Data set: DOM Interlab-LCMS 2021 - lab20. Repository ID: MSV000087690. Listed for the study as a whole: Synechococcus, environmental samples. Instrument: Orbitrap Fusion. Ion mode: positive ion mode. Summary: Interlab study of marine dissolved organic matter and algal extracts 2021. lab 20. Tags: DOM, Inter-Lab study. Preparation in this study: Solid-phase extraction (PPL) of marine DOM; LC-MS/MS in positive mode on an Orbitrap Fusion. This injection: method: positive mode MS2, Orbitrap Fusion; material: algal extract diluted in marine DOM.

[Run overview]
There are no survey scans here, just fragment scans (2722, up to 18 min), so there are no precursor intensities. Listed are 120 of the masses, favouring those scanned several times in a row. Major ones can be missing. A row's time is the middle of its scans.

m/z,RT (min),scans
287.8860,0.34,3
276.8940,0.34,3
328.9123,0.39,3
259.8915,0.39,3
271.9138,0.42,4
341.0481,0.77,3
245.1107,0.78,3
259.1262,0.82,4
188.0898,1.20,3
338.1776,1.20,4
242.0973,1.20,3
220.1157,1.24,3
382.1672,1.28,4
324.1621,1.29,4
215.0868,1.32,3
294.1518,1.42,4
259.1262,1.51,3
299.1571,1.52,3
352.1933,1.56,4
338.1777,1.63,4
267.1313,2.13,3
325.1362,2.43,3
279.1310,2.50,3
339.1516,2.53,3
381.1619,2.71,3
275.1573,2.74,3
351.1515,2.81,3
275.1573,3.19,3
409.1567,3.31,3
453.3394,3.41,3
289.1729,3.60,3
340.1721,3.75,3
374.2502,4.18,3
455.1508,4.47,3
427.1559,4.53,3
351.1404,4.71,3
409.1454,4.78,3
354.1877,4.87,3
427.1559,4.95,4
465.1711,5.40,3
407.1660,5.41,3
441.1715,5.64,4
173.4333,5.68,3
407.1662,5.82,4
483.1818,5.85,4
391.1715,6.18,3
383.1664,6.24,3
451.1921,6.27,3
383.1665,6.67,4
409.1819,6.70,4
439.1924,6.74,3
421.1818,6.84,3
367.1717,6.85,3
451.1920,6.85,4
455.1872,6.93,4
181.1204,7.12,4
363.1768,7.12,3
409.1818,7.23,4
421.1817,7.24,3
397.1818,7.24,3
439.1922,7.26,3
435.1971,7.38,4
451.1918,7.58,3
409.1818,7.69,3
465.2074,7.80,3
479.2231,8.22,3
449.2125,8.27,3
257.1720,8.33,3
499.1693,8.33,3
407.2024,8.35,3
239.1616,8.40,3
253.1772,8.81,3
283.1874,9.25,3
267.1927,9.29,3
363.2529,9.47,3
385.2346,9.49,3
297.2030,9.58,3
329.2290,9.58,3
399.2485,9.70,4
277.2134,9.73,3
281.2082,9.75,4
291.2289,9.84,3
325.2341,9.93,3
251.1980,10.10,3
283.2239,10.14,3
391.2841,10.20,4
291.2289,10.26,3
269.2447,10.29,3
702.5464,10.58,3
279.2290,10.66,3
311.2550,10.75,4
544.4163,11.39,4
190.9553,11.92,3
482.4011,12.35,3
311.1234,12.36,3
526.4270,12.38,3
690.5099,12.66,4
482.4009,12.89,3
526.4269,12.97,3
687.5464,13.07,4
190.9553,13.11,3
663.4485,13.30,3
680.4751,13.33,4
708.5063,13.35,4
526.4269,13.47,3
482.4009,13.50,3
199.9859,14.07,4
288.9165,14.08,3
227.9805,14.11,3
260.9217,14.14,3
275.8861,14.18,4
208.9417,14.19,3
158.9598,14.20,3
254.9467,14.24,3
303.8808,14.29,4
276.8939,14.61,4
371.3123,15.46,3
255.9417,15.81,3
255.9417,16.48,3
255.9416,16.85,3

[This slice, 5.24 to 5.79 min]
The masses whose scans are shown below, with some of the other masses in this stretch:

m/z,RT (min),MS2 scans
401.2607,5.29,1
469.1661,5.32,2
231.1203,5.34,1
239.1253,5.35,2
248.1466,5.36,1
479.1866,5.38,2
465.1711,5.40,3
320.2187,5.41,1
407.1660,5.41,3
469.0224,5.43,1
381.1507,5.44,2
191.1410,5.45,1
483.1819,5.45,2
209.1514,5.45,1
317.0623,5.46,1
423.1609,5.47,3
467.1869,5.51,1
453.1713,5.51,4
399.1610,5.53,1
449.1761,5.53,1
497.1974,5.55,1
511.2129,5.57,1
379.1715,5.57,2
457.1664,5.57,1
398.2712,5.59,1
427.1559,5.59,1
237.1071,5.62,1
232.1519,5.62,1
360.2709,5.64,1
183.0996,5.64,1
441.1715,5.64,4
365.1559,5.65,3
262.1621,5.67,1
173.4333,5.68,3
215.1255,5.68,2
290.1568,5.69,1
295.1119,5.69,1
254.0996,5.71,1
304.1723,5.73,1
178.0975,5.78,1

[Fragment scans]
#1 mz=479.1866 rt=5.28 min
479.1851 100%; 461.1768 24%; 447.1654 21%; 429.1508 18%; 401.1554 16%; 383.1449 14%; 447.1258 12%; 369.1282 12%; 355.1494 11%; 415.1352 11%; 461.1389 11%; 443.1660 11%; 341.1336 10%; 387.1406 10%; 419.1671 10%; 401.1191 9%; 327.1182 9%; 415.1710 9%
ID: The ion is C24H31O10+. (p = 0.91).
Annotated peaks: 327.1182 = C19H19O5+ loss of C5H12O5 | 341.1336 = C20H21O5+ loss of C4H10O5 | 355.1494 = C21H23O5+ loss of C3H8O5 | 369.1282 = C21H21O6+ | 383.1449 = C22H23O6+ | 401.1191 = C21H21O8+ | 401.1554 = C22H25O7+ loss of C2H6O3 | 415.1352 = C22H23O8+ | 415.1710 = C23H27O7+ loss of CH2O2 + H2O | 429.1508 = C23H25O8+ | 443.1660 = C24H27O8+ loss of 2 H2O | 479.1851 = precursor

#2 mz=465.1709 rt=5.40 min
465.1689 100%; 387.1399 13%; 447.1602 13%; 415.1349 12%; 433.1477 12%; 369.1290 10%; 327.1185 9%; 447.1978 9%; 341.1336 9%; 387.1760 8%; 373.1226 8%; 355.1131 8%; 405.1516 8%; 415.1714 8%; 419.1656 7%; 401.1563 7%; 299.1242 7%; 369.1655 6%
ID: Tentative composition C23H29O10+. (p = 0.88).
Annotated peaks: 299.1242 = C18H19O4+ loss of C5H10O6 | 327.1185 = C19H19O5+ loss of C4H10O5 | 341.1336 = C20H21O5+ loss of C3H8O5 | 355.1131 = C20H19O6+ | 369.1290 = C21H21O6+ | 369.1655 = C22H25O5+ loss of CH4O5 | 373.1226 = C20H21O7+ loss of C3H8O3 | 387.1399 = C21H23O7+ loss of C2H6O3 | 387.1760 = C22H27O6+ loss of CH2O4 | 415.1349 = C22H23O8+ | 419.1656 = C22H27O8+ loss of CH2O2 | 447.1602 = C23H27O9+ loss of H2O | 465.1689 = precursor

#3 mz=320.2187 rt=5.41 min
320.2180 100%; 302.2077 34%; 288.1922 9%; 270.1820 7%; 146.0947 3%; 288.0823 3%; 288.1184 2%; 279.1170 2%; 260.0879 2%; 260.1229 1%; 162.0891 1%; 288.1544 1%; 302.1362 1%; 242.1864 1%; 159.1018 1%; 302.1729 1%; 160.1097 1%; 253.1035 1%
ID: Ion C19H30NO3+, likely [M+H]+ of C19H29NO3; structure open. (p = 0.73).
Annotated peaks: 146.0947 = C10H12N+ loss of C9H18O3 | 270.1820 = C18H24NO+ | 288.1922 = C18H26NO2+ loss of CH4O | 302.2077 = C19H28NO2+ loss of H2O | 320.2180 = precursor

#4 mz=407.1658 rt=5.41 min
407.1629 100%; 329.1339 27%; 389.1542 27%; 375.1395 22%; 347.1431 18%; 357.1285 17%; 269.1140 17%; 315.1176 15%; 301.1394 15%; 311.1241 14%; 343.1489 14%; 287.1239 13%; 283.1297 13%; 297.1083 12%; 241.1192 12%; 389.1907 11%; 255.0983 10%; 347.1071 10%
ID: Tentative composition C21H27O8+. (p = 0.88).
Annotated peaks: 241.1192 = C16H17O2+ loss of C5H10O6 | 255.0983 = C16H15O3+ loss of C5H12O5 | 269.1140 = C17H17O3+ loss of C4H10O5 | 283.1297 = C18H19O3+ loss of C3H8O5 | 287.1239 = C17H19O4+ loss of C4H8O4 | 297.1083 = C18H17O4+ | 301.1394 = C18H21O4+ loss of C3H6O4 | 311.1241 = C19H19O4+ | 329.1339 = C19H21O5+ loss of C2H6O3 | 343.1489 = C20H23O5+ loss of CH2O2 + H2O | 357.1285 = C20H21O6+ | 375.1395 = C20H23O7+ loss of CH4O | 389.1542 = C21H25O7+ loss of H2O | 407.1629 = precursor

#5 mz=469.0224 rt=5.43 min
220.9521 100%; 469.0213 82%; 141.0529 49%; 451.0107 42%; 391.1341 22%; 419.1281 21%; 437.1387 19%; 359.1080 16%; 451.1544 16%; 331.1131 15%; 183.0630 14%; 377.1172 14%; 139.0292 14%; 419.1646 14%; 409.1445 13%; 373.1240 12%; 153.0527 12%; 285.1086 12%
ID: Mass differences fit H2O to 451.0107. Fragments with one fitting formula: 153.0527 C8H9O3+, 141.0529 C7H9O3+. No formula scored well. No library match.

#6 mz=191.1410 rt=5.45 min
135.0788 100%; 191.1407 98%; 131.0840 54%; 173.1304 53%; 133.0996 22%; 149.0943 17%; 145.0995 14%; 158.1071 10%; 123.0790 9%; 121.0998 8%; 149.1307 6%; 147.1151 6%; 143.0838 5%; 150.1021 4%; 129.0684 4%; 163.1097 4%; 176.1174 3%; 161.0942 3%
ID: The ion is C13H19O+. (p = 1.00).
Annotated peaks: 121.0998 = C9H13+ loss of C4H6O | 123.0790 = C8H11O+ loss of C5H8 | 131.0840 = C10H11+ loss of C3H8O | 133.0996 = C10H13+ loss of C3H6O | 135.0788 = C9H11O+ loss of C4H8 | 143.0838 = C11H11+ | 145.0995 = C11H13+ loss of C2H6O | 147.1151 = C11H15+ loss of C2H4O | 149.0943 = C10H13O+ loss of C3H6 | 149.1307 = C11H17+ loss of C2H2O | 158.1071 = C12H14+• | 173.1304 = C13H17+ loss of H2O | 191.1407 = precursor

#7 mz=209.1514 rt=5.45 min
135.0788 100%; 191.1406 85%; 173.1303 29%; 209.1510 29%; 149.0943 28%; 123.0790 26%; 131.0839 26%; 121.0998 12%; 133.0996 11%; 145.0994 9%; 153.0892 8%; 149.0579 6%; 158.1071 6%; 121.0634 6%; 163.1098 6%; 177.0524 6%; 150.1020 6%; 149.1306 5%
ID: Ion C13H21O2+, likely [M+H]+ of C13H20O2; structure open. (p = 0.80).
Chance of each structure for C13H20O2 [M+H]+: CC1=CC(=O)CC(C)(C)C1=CCC(C)O (10%) | none of these (90%)
Annotated peaks: 121.0634 = C8H9O+ loss of C5H12O | 121.0998 = C9H13+ loss of C4H8O2 | 123.0790 = C8H11O+ loss of C5H10O | 131.0839 = C10H11+ | 133.0996 = C10H13+ loss of C3H8O2 | 135.0788 = C9H11O+ loss of C4H10O | 145.0994 = C11H13+ | 149.0943 = C10H13O+ loss of C3H8O | 149.1306 = C11H17+ loss of C2H4O2 | 153.0892 = C9H13O2+ loss of C4H8 | 163.1098 = C11H15O+ loss of C2H6O | 173.1303 = C13H17+ loss of 2 H2O | 191.1406 = C13H19O+ loss of H2O | 209.1510 = precursor

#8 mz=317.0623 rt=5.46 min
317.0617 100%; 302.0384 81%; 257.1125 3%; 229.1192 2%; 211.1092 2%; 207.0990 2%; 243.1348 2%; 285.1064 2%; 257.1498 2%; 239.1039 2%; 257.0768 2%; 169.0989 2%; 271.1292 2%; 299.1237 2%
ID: The ion is C16H13O7+. (p = 1.00).
Annotated peaks: 302.0384 = C15H10O7+• | 317.0617 = precursor

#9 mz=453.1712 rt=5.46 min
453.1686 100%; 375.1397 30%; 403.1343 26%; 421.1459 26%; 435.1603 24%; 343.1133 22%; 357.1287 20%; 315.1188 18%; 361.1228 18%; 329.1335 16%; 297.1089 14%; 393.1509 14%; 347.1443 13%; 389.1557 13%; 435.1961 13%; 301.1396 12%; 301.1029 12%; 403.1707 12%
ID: Ion C22H29O10+, likely [M+H]+ of C22H28O10; structure open. (p = 0.83).
Annotated peaks: 301.1029 = C17H17O5+ loss of C5H12O5 | 301.1396 = C18H21O4+ loss of C4H8O6 | 315.1188 = C18H19O5+ loss of C4H10O5 | 329.1335 = C19H21O5+ loss of C3H8O5 | 343.1133 = C19H19O6+ | 347.1443 = C19H23O6+ loss of C3H6O4 | 357.1287 = C20H21O6+ | 361.1228 = C19H21O7+ loss of C3H8O3 | 375.1397 = C20H23O7+ loss of C2H6O3 | 389.1557 = C21H25O7+ loss of CH2O2 + H2O | 393.1509 = C20H25O8+ loss of C2H4O2 | 403.1343 = C21H23O8+ | 435.1603 = C22H27O9+ loss of H2O | 453.1686 = precursor

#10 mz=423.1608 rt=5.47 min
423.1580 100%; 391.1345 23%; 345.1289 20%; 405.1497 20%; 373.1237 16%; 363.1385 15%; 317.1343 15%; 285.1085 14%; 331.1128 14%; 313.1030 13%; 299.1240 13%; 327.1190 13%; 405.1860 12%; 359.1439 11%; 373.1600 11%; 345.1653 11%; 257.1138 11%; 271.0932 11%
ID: The ion is C21H27O9+. (p = 1.00).
Annotated peaks: 257.1138 = C16H17O3+ loss of C5H10O6 | 271.0932 = C16H15O4+ loss of C5H12O5 | 285.1085 = C17H17O4+ loss of C4H10O5 | 299.1240 = C18H19O4+ loss of C3H8O5 | 313.1030 = C18H17O5+ | 317.1343 = C18H21O5+ loss of C3H6O4 | 327.1190 = C19H19O5+ | 331.1128 = C18H19O6+ loss of C3H8O3 | 345.1289 = C19H21O6+ loss of C2H6O3 | 345.1653 = C20H25O5+ loss of CH2O4 | 359.1439 = C20H23O6+ loss of CH2O2 + H2O | 363.1385 = C19H23O7+ loss of C2H4O2 | 373.1237 = C20H21O7+ | 391.1345 = C20H23O8+ loss of CH4O | 405.1497 = C21H25O8+ loss of H2O | 423.1580 = precursor

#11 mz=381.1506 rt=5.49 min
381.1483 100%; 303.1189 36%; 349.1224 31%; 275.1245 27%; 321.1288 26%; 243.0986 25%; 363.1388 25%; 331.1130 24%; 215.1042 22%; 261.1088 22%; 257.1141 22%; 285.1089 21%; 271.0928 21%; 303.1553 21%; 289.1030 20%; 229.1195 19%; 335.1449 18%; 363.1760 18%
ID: Ion C19H25O8+, likely [M+H]+ of C19H24O8; structure open. (p = 0.87).
Annotated peaks: 215.1042 = C14H15O2+ loss of C5H10O6 | 229.1195 = C15H17O2+ loss of C4H8O6 | 243.0986 = C15H15O3+ loss of C4H10O5 | 257.1141 = C16H17O3+ loss of C3H8O5 | 261.1088 = C15H17O4+ loss of C4H8O4 | 271.0928 = C16H15O4+ | 275.1245 = C16H19O4+ loss of C3H6O4 | 285.1089 = C17H17O4+ | 289.1030 = C16H17O5+ loss of C3H8O3 | 303.1189 = C17H19O5+ loss of C2H6O3 | 303.1553 = C18H23O4+ loss of CH2O4 | 321.1288 = C17H21O6+ loss of C2H4O2 | 331.1130 = C18H19O6+ | 335.1449 = C18H23O6+ loss of CH2O2 | 363.1388 = C19H23O7+ loss of H2O | 381.1483 = precursor

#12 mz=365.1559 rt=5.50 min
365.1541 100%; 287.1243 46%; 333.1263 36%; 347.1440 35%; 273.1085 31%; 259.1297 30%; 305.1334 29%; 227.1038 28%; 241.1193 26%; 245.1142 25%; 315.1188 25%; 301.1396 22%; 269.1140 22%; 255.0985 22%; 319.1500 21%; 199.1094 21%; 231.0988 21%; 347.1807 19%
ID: Ion C19H25O7+, likely [M+H]+ of C19H24O7; structure open. (p = 0.87).
Annotated peaks: 199.1094 = C14H15O+ loss of C5H10O6 | 227.1038 = C15H15O2+ loss of C4H10O5 | 231.0988 = C14H15O3+ loss of C5H10O4 | 241.1193 = C16H17O2+ loss of C3H8O5 | 245.1142 = C15H17O3+ loss of C4H8O4 | 255.0985 = C16H15O3+ | 259.1297 = C16H19O3+ loss of C3H6O4 | 269.1140 = C17H17O3+ | 273.1085 = C16H17O4+ loss of C3H8O3 | 287.1243 = C17H19O4+ loss of C2H6O3 | 301.1396 = C18H21O4+ loss of CH2O2 + H2O | 315.1188 = C18H19O5+ | 319.1500 = C18H23O5+ loss of CH2O2 | 347.1440 = C19H23O6+ loss of H2O | 365.1541 = precursor

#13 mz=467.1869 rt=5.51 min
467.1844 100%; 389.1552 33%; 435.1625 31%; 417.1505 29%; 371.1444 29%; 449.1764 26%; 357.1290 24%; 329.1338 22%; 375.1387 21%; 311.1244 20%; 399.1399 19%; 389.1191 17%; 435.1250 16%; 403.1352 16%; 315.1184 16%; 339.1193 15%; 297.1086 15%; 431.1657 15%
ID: Ion C23H31O10+, likely [M+H]+ of C23H30O10; structure open. (p = 0.85).
Annotated peaks: 315.1184 = C18H19O5+ loss of C5H12O5 | 329.1338 = C19H21O5+ loss of C4H10O5 | 339.1193 = C20H19O5+ | 357.1290 = C20H21O6+ | 371.1444 = C21H23O6+ | 375.1387 = C20H23O7+ loss of C3H8O3 | 389.1191 = C20H21O8+ | 389.1552 = C21H25O7+ loss of C2H6O3 | 399.1399 = C22H23O7+ | 403.1352 = C21H23O8+ | 417.1505 = C22H25O8+ | 431.1657 = C23H27O8+ loss of 2 H2O | 449.1764 = C23H29O9+ loss of H2O | 467.1844 = precursor

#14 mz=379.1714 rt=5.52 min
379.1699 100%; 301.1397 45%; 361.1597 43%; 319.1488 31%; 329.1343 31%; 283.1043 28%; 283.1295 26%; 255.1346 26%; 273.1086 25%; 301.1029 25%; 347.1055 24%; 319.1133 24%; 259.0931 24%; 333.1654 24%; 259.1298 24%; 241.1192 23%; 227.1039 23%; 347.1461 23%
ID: Ion C20H27O7+, likely [M+H]+ of C20H26O7; structure open. (p = 0.89).
Annotated peaks: 227.1039 = C15H15O2+ loss of C5H12O5 | 241.1192 = C16H17O2+ loss of C4H10O5 | 255.1346 = C17H19O2+ loss of C3H8O5 | 259.0931 = C15H15O4+ loss of C5H12O3 | 259.1298 = C16H19O3+ loss of C4H8O4 | 273.1086 = C16H17O4+ loss of C4H10O3 | 283.1295 = C18H19O3+ | 301.1029 = C17H17O5+ | 301.1397 = C18H21O4+ loss of C2H6O3 | 319.1133 = C17H19O6+ loss of C3H8O | 329.1343 = C19H21O5+ | 333.1654 = C19H25O5+ loss of CH2O2 | 361.1597 = C20H25O6+ loss of H2O | 379.1699 = precursor

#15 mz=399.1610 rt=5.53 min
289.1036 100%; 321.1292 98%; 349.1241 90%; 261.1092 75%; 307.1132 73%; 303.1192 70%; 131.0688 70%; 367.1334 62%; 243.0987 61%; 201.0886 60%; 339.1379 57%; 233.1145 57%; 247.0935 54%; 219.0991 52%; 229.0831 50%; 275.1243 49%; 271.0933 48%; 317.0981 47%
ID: Ion C19H27O9+, likely [M+H]+ of C19H26O9; structure open. (p = 0.97).
Annotated peaks: 131.0688 = C6H11O3+ | 201.0886 = C13H13O2+ loss of C6H14O7 | 219.0991 = C13H15O3+ loss of C6H12O6 | 233.1145 = C14H17O3+ loss of C5H10O6 | 247.0935 = C14H15O4+ loss of C5H12O5 | 261.1092 = C15H17O4+ loss of C4H10O5 | 271.0933 = C16H15O4+ | 275.1243 = C16H19O4+ loss of C3H8O5 | 289.1036 = C16H17O5+ | 303.1192 = C17H19O5+ | 307.1132 = C16H19O6+ loss of C3H8O3 | 317.0981 = C17H17O6+ | 321.1292 = C17H21O6+ loss of C2H6O3 | 349.1241 = C18H21O7+ | 367.1334 = C18H23O8+ loss of CH4O

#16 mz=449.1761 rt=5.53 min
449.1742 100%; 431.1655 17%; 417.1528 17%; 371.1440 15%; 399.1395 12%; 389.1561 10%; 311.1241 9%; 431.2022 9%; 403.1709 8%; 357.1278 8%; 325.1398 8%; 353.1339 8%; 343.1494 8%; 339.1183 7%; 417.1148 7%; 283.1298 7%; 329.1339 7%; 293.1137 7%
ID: The ion is C23H29O9+. (p = 0.99).
Annotated peaks: 283.1298 = C18H19O3+ loss of C5H10O6 | 311.1241 = C19H19O4+ loss of C4H10O5 | 325.1398 = C20H21O4+ loss of C3H8O5 | 329.1339 = C19H21O5+ loss of C4H8O4 | 339.1183 = C20H19O5+ | 343.1494 = C20H23O5+ loss of C3H6O4 | 353.1339 = C21H21O5+ | 371.1440 = C21H23O6+ loss of C2H6O3 | 389.1561 = C21H25O7+ loss of C2H4O2 | 399.1395 = C22H23O7+ | 403.1709 = C22H27O7+ loss of CH2O2 | 431.1655 = C23H27O8+ loss of H2O | 449.1742 = precursor

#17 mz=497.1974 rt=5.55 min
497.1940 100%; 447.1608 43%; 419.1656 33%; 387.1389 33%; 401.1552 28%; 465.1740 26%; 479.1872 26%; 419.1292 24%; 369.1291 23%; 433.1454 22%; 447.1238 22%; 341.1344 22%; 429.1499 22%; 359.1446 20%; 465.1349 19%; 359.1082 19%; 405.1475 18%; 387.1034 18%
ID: Tentative composition C24H33O11+. (p = 0.79).
Annotated peaks: 359.1446 = C20H23O6+ loss of C4H10O5 | 369.1291 = C21H21O6+ | 387.1389 = C21H23O7+ | 401.1552 = C22H25O7+ | 419.1292 = C21H23O9+ | 419.1656 = C22H27O8+ loss of C2H6O3 | 429.1499 = C23H25O8+ | 433.1454 = C22H25O9+ | 447.1608 = C23H27O9+ | 497.1940 = precursor

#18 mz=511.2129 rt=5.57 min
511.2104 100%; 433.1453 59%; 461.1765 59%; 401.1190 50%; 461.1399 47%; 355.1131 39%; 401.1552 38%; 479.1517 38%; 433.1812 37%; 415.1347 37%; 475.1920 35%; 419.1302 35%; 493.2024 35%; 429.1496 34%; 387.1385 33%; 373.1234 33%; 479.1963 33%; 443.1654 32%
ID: Tentative composition C25H35O11+.

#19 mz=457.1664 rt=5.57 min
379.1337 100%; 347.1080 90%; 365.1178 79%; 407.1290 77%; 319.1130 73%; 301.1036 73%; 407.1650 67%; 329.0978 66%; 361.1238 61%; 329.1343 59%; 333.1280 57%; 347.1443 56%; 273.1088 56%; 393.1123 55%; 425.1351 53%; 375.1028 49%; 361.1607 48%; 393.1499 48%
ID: Ion C21H29O11+, likely [M+H]+ of C21H28O11; structure open. (p = 0.86).
Annotated peaks: 273.1088 = C16H17O4+ loss of C5H12O7 | 319.1130 = C17H19O6+ loss of C4H10O5 | 329.0978 = C18H17O6+ | 329.1343 = C19H21O5+ | 347.1080 = C18H19O7+ | 347.1443 = C19H23O6+ loss of C2H6O5 | 361.1238 = C19H21O7+ | 361.1607 = C20H25O6+ loss of CH4O5 | 365.1178 = C18H21O8+ loss of C3H8O3 | 375.1028 = C19H19O8+ | 379.1337 = C19H23O8+ loss of C2H6O3 | 393.1123 = C19H21O9+ | 393.1499 = C20H25O8+ loss of CH2O2 + H2O | 407.1290 = C20H23O9+

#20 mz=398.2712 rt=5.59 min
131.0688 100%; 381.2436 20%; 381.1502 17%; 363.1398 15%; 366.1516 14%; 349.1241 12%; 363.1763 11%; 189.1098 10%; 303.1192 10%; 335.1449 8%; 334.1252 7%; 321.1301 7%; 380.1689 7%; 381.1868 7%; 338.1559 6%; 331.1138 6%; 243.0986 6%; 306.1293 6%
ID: Ion C18H40NO8+, likely [M+NH4]+ of C18H36O8; structure open. (p = 0.96).
Annotated peaks: 131.0688 = C6H11O3+ | 189.1098 = C9H17O4+ | 381.2436 = C18H37O8+ loss of NH3

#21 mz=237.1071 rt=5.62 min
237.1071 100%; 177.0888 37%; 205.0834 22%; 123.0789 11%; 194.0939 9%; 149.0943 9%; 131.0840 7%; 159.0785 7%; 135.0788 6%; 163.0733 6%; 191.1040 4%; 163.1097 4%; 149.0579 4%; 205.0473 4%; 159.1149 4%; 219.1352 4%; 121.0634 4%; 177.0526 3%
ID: Ion C11H18NaO4+, likely [M+Na]+ of C11H18O4; structure open. This ion alone may not settle the call. (p = 0.92).
Annotated peaks: 121.0634 = C8H9O+ | 123.0789 = C8H11O+ loss of C3H7NaO3 | 131.0840 = C10H11+ | 135.0788 = C9H11O+ | 149.0579 = C9H9O2+ | 149.0943 = C10H13O+ | 159.0785 = C11H11O+ | 163.0733 = C10H11O2+ | 163.1097 = C11H15O+ | 177.0888 = C11H13O2+ | 237.1071 = precursor

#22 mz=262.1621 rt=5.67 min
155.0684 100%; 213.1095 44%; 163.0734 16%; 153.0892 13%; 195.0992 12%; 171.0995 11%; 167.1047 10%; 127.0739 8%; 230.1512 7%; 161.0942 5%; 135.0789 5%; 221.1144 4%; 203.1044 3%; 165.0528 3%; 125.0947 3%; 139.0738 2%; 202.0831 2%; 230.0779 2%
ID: Ion C12H24NO5+, likely [M+NH4]+ of C12H20O5; structure open. (p = 0.95).
Annotated peaks: 127.0739 = C7H11O2+ loss of C5H13NO3 | 135.0789 = C9H11O+ | 153.0892 = C9H13O2+ | 161.0942 = C11H13O+ | 163.0734 = C10H11O2+ | 167.1047 = C10H15O2+ | 171.0995 = C9H15O3+ loss of C3H9NO2 | 195.0992 = C11H15O3+ | 213.1095 = C11H17O4+

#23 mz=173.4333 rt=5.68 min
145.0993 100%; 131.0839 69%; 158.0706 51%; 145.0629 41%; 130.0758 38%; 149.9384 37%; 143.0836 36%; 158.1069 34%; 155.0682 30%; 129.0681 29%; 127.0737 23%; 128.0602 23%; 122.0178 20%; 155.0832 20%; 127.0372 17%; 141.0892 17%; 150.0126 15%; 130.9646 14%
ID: No formula scored well. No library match.

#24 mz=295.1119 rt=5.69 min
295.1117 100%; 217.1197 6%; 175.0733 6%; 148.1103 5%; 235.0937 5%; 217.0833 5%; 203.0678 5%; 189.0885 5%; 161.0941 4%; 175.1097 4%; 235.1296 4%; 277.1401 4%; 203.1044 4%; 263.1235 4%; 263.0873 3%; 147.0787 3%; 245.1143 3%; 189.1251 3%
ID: The ion is C13H20NaO6+. This ion alone may not settle the call. (p = 0.95).
Annotated peaks: 147.0787 = C10H11O+ | 161.0941 = C11H13O+ | 175.0733 = C11H11O2+ | 175.1097 = C12H15O+ | 189.0885 = C12H13O2+ | 203.0678 = C12H11O3+ | 203.1044 = C13H15O2+ | 217.0833 = C13H13O3+ | 235.0937 = C13H15O4+ | 295.1117 = precursor

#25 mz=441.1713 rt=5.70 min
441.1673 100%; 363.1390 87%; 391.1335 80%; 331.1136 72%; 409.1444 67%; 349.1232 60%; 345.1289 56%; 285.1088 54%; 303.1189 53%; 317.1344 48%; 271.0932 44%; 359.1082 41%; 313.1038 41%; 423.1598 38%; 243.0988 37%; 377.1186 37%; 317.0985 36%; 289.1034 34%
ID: Mass differences fit H2O to 423.1598, CH4O to 409.1444. No formula scored well. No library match.

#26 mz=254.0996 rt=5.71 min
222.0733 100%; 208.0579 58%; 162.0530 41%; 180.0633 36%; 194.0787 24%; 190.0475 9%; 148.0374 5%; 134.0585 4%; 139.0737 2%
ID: The ion is C12H16NO5+. (p = 1.00).
Chance of each structure for C12H15NO5 [M+H]+: COC(=O)CCc1c(C=O)[nH]c(C(=O)OC)c1C (8%) | methyl 2-cyano-5-(2-methoxy-5-oxofuran-2-yl)pentanoate, COC(=O)C(C#N)CCCC1(OC)C=CC(=O)O1 (5%) | none of these (87%)
Annotated peaks: 134.0585 = C8H8NO+ loss of C4H8O4 | 148.0374 = C8H6NO2+ loss of C4H10O3 | 162.0530 = C9H8NO2+ loss of C3H8O3 | 180.0633 = C9H10NO3+ loss of C3H6O2 | 190.0475 = C10H8NO3+ | 194.0787 = C10H12NO3+ loss of C2H4O2 | 208.0579 = C10H10NO4+ loss of C2H6O | 222.0733 = C11H12NO4+ loss of CH4O

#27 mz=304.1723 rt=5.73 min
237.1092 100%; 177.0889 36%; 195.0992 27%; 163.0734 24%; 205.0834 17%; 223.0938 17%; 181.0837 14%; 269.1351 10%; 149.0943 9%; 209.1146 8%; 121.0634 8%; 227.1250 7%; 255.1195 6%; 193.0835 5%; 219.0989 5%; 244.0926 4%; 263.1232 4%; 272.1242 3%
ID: Ion C14H26NO6+, likely [M+NH4]+ of C14H22O6; structure open. (p = 0.98).
Annotated peaks: 121.0634 = C8H9O+ | 149.0943 = C10H13O+ | 163.0734 = C10H11O2+ | 177.0889 = C11H13O2+ | 193.0835 = C11H13O3+ | 195.0992 = C11H15O3+ | 205.0834 = C12H13O3+ | 209.1146 = C12H17O3+ | 219.0989 = C13H15O3+ | 223.0938 = C12H15O4+ | 227.1250 = C12H19O4+ loss of C2H7NO2 | 237.1092 = C13H17O4+ | 255.1195 = C13H19O5+ | 269.1351 = C14H21O5+ loss of H2O + NH3

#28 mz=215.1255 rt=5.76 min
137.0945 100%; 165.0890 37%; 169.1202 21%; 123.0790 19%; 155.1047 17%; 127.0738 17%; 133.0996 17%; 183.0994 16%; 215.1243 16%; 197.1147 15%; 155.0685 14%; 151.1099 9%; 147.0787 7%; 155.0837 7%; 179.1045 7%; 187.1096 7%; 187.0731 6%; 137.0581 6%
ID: Ion C11H19O4+, likely [M+H]+ of C11H18O4; structure open. A better scan would help confirm this. (p = 0.87).
Annotated peaks: 123.0790 = C8H11O+ loss of C3H8O3 | 127.0738 = C7H11O2+ loss of C4H8O2 | 133.0996 = C10H13+ | 137.0581 = C8H9O2+ | 137.0945 = C9H13O+ loss of C2H6O3 | 147.0787 = C10H11O+ | 151.1099 = C10H15O+ loss of CH2O2 + H2O | 155.0685 = C8H11O3+ loss of C3H8O | 155.1047 = C9H15O2+ loss of C2H4O2 | 165.0890 = C10H13O2+ | 169.1202 = C10H17O2+ loss of CH2O2 | 179.1045 = C11H15O2+ loss of 2 H2O | 183.0994 = C10H15O3+ loss of CH4O | 197.1147 = C11H17O3+ loss of H2O | 215.1243 = precursor

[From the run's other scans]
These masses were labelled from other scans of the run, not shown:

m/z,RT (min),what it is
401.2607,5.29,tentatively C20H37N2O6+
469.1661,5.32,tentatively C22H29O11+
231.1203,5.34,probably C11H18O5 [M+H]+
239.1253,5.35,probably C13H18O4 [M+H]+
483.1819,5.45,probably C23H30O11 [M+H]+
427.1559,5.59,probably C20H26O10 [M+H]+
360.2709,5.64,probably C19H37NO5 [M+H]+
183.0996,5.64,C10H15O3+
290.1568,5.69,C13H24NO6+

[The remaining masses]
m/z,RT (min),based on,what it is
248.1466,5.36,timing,probably [M+NH4]+ of the molecule that gives 231.1203 (C11H18O5)
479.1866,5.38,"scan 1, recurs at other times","C24H31O10+ (perhaps background, or a peak's tail)"
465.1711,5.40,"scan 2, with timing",probably [M+H-H2O]+ of the molecule that gives 483.1819 (C23H30O11)
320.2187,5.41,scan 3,probably C19H29NO3 [M+H]+
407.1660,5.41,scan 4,tentatively C21H27O8+
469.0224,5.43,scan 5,unassigned
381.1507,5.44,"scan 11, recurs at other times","probably C19H24O8 [M+H]+ (perhaps background, or a peak's tail)"
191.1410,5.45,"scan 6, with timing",probably [M+H-H2O]+ of the molecule that gives 209.1514 (C13H20O2)
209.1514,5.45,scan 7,probably C13H20O2 [M+H]+
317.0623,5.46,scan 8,C16H13O7+
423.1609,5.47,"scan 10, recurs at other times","C21H27O9+ (perhaps background, or a peak's tail)"
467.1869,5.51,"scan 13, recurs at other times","probably C23H30O10 [M+H]+ (perhaps background, or a peak's tail)"
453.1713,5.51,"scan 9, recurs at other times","probably C22H28O10 [M+H]+ (perhaps background, or a peak's tail)"
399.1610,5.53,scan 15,probably C19H26O9 [M+H]+
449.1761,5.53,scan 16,C23H29O9+
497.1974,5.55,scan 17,tentatively C24H33O11+
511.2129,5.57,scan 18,tentatively C25H35O11+
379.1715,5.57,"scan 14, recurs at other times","probably C20H26O7 [M+H]+ (perhaps background, or a peak's tail)"
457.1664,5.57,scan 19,probably C21H28O11 [M+H]+
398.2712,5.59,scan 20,probably C18H36O8 [M+NH4]+
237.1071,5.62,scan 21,probably C11H18O4 [M+Na]+
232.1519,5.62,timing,probably [M+NH4]+ of the molecule that gives 237.1071 (C11H18O4)
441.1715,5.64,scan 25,unassigned
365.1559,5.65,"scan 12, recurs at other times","probably C19H24O7 [M+H]+ (perhaps background, or a peak's tail)"
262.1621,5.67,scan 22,probably C12H20O5 [M+NH4]+
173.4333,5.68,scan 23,unassigned
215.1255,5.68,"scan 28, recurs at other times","probably C11H18O4 [M+H]+ (perhaps background, or a peak's tail)"
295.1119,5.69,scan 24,probably C13H20NaO6+
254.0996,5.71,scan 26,C12H16NO5+
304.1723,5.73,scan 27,probably C14H22O6 [M+NH4]+
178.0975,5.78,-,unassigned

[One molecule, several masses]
- At 5.34 min, 2 masses probably come from one molecule, C11H18O5: 231.1203 [M+H]+ and 248.1466 [M+NH4]+.
- At 5.45 min, 2 masses probably come from one molecule, C23H30O11: 483.1819 [M+H]+ and 465.1711 [M+H-H2O]+.
- At 5.45 min, 2 masses probably come from one molecule, C13H20O2: 209.1514 [M+H]+ and 191.1410 [M+H-H2O]+.
- At 5.62 min, 2 masses probably come from one molecule, C11H18O4: 237.1071 [M+Na]+ and 232.1519 [M+NH4]+.